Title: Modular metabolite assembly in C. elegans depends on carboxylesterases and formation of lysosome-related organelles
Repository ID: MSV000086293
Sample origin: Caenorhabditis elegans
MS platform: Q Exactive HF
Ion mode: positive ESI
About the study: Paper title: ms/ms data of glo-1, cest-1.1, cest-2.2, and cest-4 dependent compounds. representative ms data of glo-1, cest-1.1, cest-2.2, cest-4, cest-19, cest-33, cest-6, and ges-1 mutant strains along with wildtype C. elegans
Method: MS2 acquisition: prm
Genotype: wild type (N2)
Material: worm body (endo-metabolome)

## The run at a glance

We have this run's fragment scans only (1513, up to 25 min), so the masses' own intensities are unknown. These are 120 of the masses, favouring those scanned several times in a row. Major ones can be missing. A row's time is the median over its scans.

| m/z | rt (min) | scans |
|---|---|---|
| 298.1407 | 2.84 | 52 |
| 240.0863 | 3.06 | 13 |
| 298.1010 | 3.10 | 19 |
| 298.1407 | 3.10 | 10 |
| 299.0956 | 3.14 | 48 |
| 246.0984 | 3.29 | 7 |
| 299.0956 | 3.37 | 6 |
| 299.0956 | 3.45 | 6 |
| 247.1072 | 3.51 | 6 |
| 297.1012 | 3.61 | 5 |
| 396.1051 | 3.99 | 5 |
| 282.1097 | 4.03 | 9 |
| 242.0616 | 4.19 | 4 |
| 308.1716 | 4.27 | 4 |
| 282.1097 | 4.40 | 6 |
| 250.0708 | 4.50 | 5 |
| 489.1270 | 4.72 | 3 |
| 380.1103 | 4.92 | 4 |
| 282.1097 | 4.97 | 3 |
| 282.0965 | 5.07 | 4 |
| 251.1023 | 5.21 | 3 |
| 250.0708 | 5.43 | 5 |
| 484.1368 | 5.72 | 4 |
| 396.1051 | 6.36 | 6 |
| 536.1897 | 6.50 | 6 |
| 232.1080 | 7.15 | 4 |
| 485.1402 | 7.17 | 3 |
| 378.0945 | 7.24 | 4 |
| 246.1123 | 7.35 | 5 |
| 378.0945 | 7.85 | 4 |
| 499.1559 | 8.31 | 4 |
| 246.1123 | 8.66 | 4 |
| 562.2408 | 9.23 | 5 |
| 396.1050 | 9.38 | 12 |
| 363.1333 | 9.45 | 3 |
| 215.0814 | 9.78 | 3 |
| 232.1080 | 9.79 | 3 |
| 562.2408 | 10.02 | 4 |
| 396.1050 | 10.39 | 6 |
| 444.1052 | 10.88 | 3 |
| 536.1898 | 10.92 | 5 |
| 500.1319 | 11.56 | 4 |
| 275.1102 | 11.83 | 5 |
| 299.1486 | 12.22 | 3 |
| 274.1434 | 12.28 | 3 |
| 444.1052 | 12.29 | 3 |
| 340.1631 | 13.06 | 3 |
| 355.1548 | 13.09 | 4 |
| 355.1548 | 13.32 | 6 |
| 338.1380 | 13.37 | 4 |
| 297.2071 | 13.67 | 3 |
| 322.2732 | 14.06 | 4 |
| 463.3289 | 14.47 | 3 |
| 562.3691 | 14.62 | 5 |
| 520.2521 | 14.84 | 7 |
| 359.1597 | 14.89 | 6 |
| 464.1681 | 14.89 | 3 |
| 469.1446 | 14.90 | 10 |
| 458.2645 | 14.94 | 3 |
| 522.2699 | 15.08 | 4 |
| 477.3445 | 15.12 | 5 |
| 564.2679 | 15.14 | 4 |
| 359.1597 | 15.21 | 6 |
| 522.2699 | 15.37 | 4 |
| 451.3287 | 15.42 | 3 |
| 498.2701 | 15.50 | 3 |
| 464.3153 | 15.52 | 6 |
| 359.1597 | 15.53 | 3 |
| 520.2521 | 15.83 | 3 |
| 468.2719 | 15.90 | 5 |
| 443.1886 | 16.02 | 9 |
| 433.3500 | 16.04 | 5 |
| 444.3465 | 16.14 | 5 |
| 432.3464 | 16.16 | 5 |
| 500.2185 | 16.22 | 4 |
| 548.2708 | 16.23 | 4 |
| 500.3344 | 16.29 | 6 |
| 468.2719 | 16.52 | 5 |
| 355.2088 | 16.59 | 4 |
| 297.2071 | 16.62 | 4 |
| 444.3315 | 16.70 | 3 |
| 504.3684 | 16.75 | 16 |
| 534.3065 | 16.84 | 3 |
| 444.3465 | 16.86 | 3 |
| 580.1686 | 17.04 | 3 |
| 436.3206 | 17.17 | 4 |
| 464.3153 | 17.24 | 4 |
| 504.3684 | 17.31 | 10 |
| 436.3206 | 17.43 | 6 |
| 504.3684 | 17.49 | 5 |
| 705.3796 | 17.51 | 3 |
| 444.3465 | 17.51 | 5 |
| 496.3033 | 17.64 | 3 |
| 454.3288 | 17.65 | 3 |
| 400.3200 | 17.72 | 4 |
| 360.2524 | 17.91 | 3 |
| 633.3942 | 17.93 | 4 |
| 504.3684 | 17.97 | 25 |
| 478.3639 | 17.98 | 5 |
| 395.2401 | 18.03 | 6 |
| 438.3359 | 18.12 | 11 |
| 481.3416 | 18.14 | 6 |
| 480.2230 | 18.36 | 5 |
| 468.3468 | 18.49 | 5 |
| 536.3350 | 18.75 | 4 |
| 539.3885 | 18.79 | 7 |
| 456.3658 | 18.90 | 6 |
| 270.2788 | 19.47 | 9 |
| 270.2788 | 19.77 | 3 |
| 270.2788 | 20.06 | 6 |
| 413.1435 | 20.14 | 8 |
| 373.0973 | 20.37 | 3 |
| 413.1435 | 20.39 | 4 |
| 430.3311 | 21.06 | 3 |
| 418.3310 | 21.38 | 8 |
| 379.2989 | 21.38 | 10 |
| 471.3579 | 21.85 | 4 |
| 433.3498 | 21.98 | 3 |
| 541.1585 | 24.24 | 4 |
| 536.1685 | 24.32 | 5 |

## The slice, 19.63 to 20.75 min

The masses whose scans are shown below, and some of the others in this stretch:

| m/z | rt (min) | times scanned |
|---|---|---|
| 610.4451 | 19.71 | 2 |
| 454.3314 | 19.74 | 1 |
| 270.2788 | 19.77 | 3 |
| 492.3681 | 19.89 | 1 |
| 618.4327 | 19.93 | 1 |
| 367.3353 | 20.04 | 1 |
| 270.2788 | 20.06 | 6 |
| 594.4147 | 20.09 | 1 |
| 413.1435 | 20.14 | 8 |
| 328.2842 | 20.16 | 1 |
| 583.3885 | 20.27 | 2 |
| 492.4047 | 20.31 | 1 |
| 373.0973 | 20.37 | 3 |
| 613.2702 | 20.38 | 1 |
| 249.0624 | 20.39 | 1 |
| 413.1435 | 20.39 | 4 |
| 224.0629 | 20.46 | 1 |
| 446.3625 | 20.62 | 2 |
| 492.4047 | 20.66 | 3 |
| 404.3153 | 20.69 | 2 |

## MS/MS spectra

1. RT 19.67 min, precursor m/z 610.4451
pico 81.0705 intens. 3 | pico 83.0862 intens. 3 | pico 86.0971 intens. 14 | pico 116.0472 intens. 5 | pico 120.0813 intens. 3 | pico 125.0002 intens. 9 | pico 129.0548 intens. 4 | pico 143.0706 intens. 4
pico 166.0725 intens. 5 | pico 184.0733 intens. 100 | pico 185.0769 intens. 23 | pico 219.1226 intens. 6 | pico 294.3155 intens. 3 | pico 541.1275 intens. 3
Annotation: A weak lead: PC O-23:0;O, C31H64NO8P, [M+H]+. (p = 0.74).
Peak assignments: 219.1226 = C10H19O5+ | 129.0548 = C6H9O3+ | 125.0002 = C2H6O4P+ | 86.0971 = C5H12N+

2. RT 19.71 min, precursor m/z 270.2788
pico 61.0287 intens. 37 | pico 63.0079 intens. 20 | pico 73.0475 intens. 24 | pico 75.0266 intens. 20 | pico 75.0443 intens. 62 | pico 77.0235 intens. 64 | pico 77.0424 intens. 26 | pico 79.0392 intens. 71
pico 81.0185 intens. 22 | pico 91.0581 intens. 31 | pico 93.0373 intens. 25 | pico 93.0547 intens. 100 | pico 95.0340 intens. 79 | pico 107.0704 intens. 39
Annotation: Tentative composition C17H36NO+. This spectrum alone may not be enough to confirm it. Some main peaks are unassigned, so the spectrum may be mixed.

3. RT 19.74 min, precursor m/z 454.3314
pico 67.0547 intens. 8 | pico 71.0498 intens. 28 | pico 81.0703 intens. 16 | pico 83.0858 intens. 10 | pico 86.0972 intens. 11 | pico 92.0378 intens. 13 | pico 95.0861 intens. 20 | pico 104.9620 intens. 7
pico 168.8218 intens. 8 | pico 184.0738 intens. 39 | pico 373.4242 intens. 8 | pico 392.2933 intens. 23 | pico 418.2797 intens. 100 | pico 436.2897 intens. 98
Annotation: Low-mass fragments fit 95.0861 C7H11+, 86.0972 C5H12N+, 83.0858 C6H11+, 81.0703 C6H9+, 71.0498 C4H7O+, 67.0547 C5H7+.

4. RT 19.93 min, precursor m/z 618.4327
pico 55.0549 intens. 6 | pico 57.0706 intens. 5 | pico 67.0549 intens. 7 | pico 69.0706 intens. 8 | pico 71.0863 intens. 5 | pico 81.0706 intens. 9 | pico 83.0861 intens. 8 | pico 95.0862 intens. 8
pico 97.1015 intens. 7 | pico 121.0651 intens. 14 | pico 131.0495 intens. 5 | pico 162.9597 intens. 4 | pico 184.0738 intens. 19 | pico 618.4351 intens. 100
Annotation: Low-mass fragments fit 121.0651 C8H9O+, 97.1015 C7H13+, 95.0862 C7H11+, 83.0861 C6H11+, 81.0706 C6H9+, 71.0863 C5H11+, 69.0706 C5H9+, 67.0549 C5H7+, 57.0706 C4H9+, 55.0549 C4H7+. Tentative formulas, best first: C34H61NNaO7+, score 0.09.

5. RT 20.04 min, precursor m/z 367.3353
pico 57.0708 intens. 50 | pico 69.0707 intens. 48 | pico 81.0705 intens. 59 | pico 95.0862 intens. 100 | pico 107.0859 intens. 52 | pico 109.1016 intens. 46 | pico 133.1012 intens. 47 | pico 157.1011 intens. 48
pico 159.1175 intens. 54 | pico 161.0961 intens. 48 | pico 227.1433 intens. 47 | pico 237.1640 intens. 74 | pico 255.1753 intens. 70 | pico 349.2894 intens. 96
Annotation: Tentative composition C27H43+. (p = 0.66).
Ranked candidates for C27H46O2 [M+H-2H2O]+: 4beta-hydroxy-cholesterol (LMST01010014), CC(C)CCCC(C)C1CCC2C3CC=C4C(O)C(O)CCC4(C)C3CCC12C, p=0.09 | 20S-Hydroxycholesterol, CC(C)CCCC(C)(O)C1CCC2C3CC=C4CC(O)CCC4(C)C3CCC21C, p=0.04 | 25-Hydroxycholesterol, CC(CCCC(C)(C)O)C1CCC2C3CC=C4CC(O)CCC4(C)C3CCC12C, p=0.03 | something else, p=0.84
Peak assignments: 159.1175 = C12H15+ | 157.1011 = C12H13+ | 133.1012 = C10H13+ | 109.1016 = C8H13+ | 107.0859 = C8H11+ | 95.0862 = C7H11+ | 81.0705 = C6H9+ | 69.0707 = C5H9+ | 57.0708 = C4H9+

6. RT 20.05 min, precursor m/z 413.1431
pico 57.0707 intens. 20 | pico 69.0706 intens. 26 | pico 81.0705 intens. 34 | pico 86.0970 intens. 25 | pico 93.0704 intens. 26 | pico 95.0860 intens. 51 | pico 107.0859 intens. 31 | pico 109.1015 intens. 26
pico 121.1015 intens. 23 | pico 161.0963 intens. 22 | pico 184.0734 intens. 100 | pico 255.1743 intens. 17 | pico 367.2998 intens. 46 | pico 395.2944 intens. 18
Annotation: Low-mass fragments fit 121.1015 C9H13+, 109.1015 C8H13+, 107.0859 C8H11+, 95.0860 C7H11+, 93.0704 C7H9+, 86.0970 C5H12N+, 81.0705 C6H9+, 69.0706 C5H9+.

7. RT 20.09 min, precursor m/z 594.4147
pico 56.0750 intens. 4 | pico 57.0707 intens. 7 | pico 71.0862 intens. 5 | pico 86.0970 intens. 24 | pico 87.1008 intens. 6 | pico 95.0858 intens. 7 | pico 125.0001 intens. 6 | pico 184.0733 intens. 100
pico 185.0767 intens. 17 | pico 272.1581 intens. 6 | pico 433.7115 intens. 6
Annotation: C30H61NO8P+; most likely C30H60NO8P as [M+H]+. No structure assigned. (p = 0.90).
Peak assignments: 125.0001 = C2H6O4P+ | 95.0858 = C7H11+ | 86.0970 = C5H12N+ | 71.0862 = C5H11+ | 57.0707 = C4H9+

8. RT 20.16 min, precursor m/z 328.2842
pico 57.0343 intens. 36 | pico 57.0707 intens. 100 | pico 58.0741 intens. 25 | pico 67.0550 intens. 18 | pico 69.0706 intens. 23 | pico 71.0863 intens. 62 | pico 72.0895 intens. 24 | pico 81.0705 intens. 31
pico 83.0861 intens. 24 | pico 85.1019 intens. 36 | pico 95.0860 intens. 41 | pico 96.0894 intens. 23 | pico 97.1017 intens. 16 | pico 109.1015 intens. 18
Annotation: The ion is C19H38NO3+. (p = 1.00).
Peak assignments: 109.1015 = C8H13+ | 97.1017 = C7H13+ | 95.0860 = C7H11+ | 85.1019 = C6H13+ | 83.0861 = C6H11+ | 81.0705 = C6H9+ | 71.0863 = C5H11+ | 69.0706 = C5H9+ | 67.0550 = C5H7+ | 57.0707 = C4H9+ | 57.0343 = C3H5O+

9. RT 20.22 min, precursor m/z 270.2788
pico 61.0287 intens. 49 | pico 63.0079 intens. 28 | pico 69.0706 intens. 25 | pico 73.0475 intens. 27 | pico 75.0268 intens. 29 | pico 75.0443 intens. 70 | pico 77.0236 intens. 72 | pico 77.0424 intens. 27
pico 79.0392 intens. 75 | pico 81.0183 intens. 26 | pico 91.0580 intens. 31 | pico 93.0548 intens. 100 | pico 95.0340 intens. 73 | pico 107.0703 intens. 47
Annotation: The ion is C17H36NO+. This scan alone may not settle the call. Some main peaks are unassigned, so the spectrum may be mixed.

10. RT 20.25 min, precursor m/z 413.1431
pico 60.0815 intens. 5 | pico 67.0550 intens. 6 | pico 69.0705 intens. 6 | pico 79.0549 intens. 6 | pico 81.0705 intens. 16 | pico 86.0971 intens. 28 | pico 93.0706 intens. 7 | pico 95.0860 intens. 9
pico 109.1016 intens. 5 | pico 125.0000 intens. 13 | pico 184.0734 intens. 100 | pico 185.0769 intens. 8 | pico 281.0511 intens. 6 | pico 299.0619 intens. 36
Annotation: Low-mass fragments fit 109.1016 C8H13+, 95.0860 C7H11+, 93.0706 C7H9+, 86.0971 C5H12N+, 81.0705 C6H9+, 79.0549 C6H7+, 69.0705 C5H9+, 67.0550 C5H7+, 60.0815 C3H10N+.

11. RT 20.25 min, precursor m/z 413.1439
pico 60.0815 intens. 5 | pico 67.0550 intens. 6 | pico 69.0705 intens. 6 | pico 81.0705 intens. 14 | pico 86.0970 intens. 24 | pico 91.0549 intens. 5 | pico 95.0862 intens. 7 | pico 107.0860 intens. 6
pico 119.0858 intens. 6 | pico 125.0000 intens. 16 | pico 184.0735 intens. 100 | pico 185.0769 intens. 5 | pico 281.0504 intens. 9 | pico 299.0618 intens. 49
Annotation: Low-mass fragments fit 119.0858 C9H11+, 107.0860 C8H11+, 95.0862 C7H11+, 86.0970 C5H12N+, 81.0705 C6H9+, 69.0705 C5H9+, 67.0550 C5H7+, 60.0815 C3H10N+.

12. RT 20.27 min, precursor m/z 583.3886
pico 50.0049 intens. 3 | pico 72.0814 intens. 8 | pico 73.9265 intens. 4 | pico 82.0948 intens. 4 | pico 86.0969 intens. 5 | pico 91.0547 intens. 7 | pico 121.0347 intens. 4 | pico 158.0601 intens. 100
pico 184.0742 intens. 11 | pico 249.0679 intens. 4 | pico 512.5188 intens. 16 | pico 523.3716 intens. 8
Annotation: Low-mass fragments fit 91.0547 C7H7+, 72.0814 C4H10N+.

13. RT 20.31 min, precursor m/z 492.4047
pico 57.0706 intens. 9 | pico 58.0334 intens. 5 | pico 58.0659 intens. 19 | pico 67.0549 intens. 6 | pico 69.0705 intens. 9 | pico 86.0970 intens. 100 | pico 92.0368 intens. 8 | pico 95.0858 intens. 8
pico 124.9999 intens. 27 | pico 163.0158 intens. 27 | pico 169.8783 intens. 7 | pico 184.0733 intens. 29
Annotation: Tentative composition C30H54NO4+. This spectrum alone may not be enough to confirm it. (p = 0.59).
Peak assignments: 95.0858 = C7H11+ | 69.0705 = C5H9+ | 67.0549 = C5H7+ | 57.0706 = C4H9+

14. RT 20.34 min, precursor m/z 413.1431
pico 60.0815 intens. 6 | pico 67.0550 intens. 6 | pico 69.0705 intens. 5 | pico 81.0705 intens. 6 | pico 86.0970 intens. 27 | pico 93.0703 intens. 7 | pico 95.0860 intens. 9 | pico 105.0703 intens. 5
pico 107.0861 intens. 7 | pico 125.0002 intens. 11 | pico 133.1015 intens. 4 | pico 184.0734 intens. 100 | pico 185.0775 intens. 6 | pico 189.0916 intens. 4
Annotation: Low-mass fragments fit 107.0861 C8H11+, 95.0860 C7H11+, 93.0703 C7H9+, 86.0970 C5H12N+, 81.0705 C6H9+, 69.0705 C5H9+, 67.0550 C5H7+, 60.0815 C3H10N+.

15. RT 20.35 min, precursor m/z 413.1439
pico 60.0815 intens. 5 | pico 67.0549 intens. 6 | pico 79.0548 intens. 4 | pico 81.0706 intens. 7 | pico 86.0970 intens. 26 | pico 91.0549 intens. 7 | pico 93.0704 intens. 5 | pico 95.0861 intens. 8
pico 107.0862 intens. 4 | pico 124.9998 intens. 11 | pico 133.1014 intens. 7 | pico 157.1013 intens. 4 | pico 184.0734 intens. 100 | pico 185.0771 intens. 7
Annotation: Low-mass fragments fit 133.1014 C10H13+, 95.0861 C7H11+, 93.0704 C7H9+, 91.0549 C7H7+, 86.0970 C5H12N+, 81.0706 C6H9+, 67.0549 C5H7+.

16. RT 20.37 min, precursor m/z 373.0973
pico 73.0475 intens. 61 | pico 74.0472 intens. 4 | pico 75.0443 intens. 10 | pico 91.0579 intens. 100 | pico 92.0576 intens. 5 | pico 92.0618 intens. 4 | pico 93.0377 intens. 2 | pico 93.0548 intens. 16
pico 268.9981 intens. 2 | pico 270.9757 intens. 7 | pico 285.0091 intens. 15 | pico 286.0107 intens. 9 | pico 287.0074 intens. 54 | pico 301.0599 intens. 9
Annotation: Likely siloxane background ion. (p = 0.95)

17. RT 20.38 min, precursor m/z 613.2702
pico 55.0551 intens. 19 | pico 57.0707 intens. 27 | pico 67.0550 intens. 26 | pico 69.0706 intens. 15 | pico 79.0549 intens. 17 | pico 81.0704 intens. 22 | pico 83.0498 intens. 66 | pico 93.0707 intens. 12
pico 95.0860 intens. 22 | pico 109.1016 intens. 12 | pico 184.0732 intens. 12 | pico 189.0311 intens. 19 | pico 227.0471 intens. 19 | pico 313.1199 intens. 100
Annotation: Low-mass fragments fit 109.1016 C8H13+, 95.0860 C7H11+, 93.0707 C7H9+, 83.0498 C5H7O+, 81.0704 C6H9+, 79.0549 C6H7+, 69.0706 C5H9+, 67.0550 C5H7+.

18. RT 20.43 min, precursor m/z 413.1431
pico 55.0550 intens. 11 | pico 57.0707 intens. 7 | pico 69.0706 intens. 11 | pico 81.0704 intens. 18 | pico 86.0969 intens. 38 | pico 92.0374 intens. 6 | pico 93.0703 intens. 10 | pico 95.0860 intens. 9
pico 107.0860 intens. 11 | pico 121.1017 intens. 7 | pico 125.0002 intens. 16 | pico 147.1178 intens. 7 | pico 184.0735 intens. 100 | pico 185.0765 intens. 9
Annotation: Low-mass fragments fit 147.1178 C11H15+, 121.1017 C9H13+, 107.0860 C8H11+, 95.0860 C7H11+, 93.0703 C7H9+, 86.0969 C5H12N+, 81.0704 C6H9+, 69.0706 C5H9+, 55.0550 C4H7+.

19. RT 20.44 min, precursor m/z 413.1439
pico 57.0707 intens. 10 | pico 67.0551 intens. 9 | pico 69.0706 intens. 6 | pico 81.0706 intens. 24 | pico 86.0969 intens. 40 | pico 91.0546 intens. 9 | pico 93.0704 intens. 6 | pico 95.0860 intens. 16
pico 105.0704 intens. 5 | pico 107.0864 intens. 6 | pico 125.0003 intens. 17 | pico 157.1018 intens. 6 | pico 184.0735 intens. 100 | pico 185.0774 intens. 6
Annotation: Low-mass fragments fit 157.1018 C12H13+, 107.0864 C8H11+, 105.0704 C8H9+, 95.0860 C7H11+, 93.0704 C7H9+, 91.0546 C7H7+, 86.0969 C5H12N+, 81.0706 C6H9+, 69.0706 C5H9+, 57.0707 C4H9+.

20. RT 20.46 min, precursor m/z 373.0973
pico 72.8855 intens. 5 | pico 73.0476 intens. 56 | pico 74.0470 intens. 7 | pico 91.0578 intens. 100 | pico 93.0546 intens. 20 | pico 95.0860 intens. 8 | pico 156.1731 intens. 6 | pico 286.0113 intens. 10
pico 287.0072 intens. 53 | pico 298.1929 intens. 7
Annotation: Likely siloxane background ion. (p = 0.95)

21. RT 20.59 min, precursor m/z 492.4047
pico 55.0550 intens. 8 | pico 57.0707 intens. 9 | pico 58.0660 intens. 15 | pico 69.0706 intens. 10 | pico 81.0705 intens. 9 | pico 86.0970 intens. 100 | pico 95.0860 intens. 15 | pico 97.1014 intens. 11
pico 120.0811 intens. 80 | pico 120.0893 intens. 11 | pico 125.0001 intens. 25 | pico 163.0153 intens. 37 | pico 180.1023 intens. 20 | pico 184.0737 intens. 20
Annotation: Tentative composition C30H54NO4+. This spectrum alone may not be enough to confirm it. (p = 0.69).
Peak assignments: 180.1023 = C10H14NO2+ | 97.1014 = C7H13+ | 95.0860 = C7H11+ | 81.0705 = C6H9+ | 69.0706 = C5H9+ | 57.0707 = C4H9+ | 55.0550 = C4H7+

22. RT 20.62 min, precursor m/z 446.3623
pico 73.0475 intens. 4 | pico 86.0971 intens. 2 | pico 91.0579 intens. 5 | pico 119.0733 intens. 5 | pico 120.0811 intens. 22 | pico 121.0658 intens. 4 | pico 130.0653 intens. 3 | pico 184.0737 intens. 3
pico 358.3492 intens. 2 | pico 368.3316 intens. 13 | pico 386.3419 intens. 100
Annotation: C28H48NO3+; most likely C28H47NO3 as [M+H]+. No structure assigned. (p = 0.81).
Peak assignments: 386.3419 = C26H44NO+ loss of C2H4O2 | 368.3316 = C26H42N+ loss of C2H6O3 | 120.0811 = C8H10N+

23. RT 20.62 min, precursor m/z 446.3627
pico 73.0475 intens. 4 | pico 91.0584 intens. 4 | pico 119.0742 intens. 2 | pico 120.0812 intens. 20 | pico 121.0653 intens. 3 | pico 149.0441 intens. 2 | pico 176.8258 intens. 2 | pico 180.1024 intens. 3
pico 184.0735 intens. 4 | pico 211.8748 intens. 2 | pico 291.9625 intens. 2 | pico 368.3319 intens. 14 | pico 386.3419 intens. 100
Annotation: C28H48NO3+; most likely C28H47NO3 as [M+H]+. No structure assigned. (p = 0.81).
Peak assignments: 386.3419 = C26H44NO+ loss of C2H4O2 | 368.3319 = C26H42N+ loss of C2H6O3 | 120.0812 = C8H10N+

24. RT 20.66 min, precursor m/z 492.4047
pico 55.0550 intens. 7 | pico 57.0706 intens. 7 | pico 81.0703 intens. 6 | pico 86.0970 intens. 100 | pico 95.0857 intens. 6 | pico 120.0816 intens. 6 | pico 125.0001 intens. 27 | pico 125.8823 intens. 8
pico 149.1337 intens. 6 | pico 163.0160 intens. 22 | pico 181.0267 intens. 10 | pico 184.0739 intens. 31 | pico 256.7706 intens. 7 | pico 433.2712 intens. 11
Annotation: Low-mass fragments fit 120.0816 C8H10N+, 95.0857 C7H11+, 86.0970 C5H12N+, 81.0703 C6H9+, 57.0706 C4H9+, 55.0550 C4H7+.

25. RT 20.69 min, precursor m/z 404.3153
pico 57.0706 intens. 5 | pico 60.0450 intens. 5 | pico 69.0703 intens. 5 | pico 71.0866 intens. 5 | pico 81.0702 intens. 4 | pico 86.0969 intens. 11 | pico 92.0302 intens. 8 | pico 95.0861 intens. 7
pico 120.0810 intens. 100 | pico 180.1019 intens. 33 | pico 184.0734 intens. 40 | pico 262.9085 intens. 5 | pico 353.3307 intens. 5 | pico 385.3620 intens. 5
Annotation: Low-mass fragments fit 120.0810 C8H10N+, 95.0861 C7H11+, 86.0969 C5H12N+, 60.0450 C2H6NO+.

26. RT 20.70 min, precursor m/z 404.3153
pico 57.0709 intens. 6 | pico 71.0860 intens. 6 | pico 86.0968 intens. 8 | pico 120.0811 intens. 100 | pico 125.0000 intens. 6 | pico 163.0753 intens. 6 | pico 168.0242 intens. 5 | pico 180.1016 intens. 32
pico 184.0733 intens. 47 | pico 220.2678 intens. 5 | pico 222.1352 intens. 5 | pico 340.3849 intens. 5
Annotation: Low-mass fragments fit 120.0811 C8H10N+, 86.0968 C5H12N+, 71.0860 C5H11+.

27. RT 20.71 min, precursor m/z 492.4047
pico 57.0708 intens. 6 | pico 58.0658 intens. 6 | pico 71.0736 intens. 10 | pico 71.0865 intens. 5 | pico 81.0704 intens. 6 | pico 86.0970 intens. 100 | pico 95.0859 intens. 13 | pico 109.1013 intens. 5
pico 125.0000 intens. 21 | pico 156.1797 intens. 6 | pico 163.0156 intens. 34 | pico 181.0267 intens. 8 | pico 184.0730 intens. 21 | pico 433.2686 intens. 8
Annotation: Tentative composition C30H54NO4+. This spectrum alone may not be enough to confirm it. (p = 0.67).
Peak assignments: 109.1013 = C8H13+ | 95.0859 = C7H11+ | 81.0704 = C6H9+ | 71.0865 = C5H11+ | 57.0708 = C4H9+

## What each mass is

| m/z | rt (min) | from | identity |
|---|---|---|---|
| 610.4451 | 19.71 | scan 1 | tentatively PC O-23:0;O, C31H64NO8P [M+H]+ |
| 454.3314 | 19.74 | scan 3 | unassigned |
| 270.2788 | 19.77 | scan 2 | tentatively C17H36NO+ (the spectrum may be mixed) |
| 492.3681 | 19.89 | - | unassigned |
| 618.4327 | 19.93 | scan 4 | unassigned |
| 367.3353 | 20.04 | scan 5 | tentatively C27H43+ |
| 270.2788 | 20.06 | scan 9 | probably C17H36NO+ (the spectrum may be mixed) |
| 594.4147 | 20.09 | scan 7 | probably C30H60NO8P [M+H]+ |
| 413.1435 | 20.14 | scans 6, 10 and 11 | unassigned |
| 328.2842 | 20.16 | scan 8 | C19H38NO3+ |
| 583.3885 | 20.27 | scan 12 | unassigned |
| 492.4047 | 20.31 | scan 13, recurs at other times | tentatively C30H54NO4+ (perhaps background, or a peak's tail) |
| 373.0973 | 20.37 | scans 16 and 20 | probably a siloxane background ion |
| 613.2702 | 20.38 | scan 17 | unassigned |
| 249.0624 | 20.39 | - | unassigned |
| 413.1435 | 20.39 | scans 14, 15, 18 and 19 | unassigned |
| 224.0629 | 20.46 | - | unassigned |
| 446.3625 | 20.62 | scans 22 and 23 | probably C28H47NO3 [M+H]+ |
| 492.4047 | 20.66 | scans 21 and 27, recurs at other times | tentatively C30H54NO4+ (perhaps background, or a peak's tail) |
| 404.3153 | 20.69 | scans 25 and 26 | unassigned |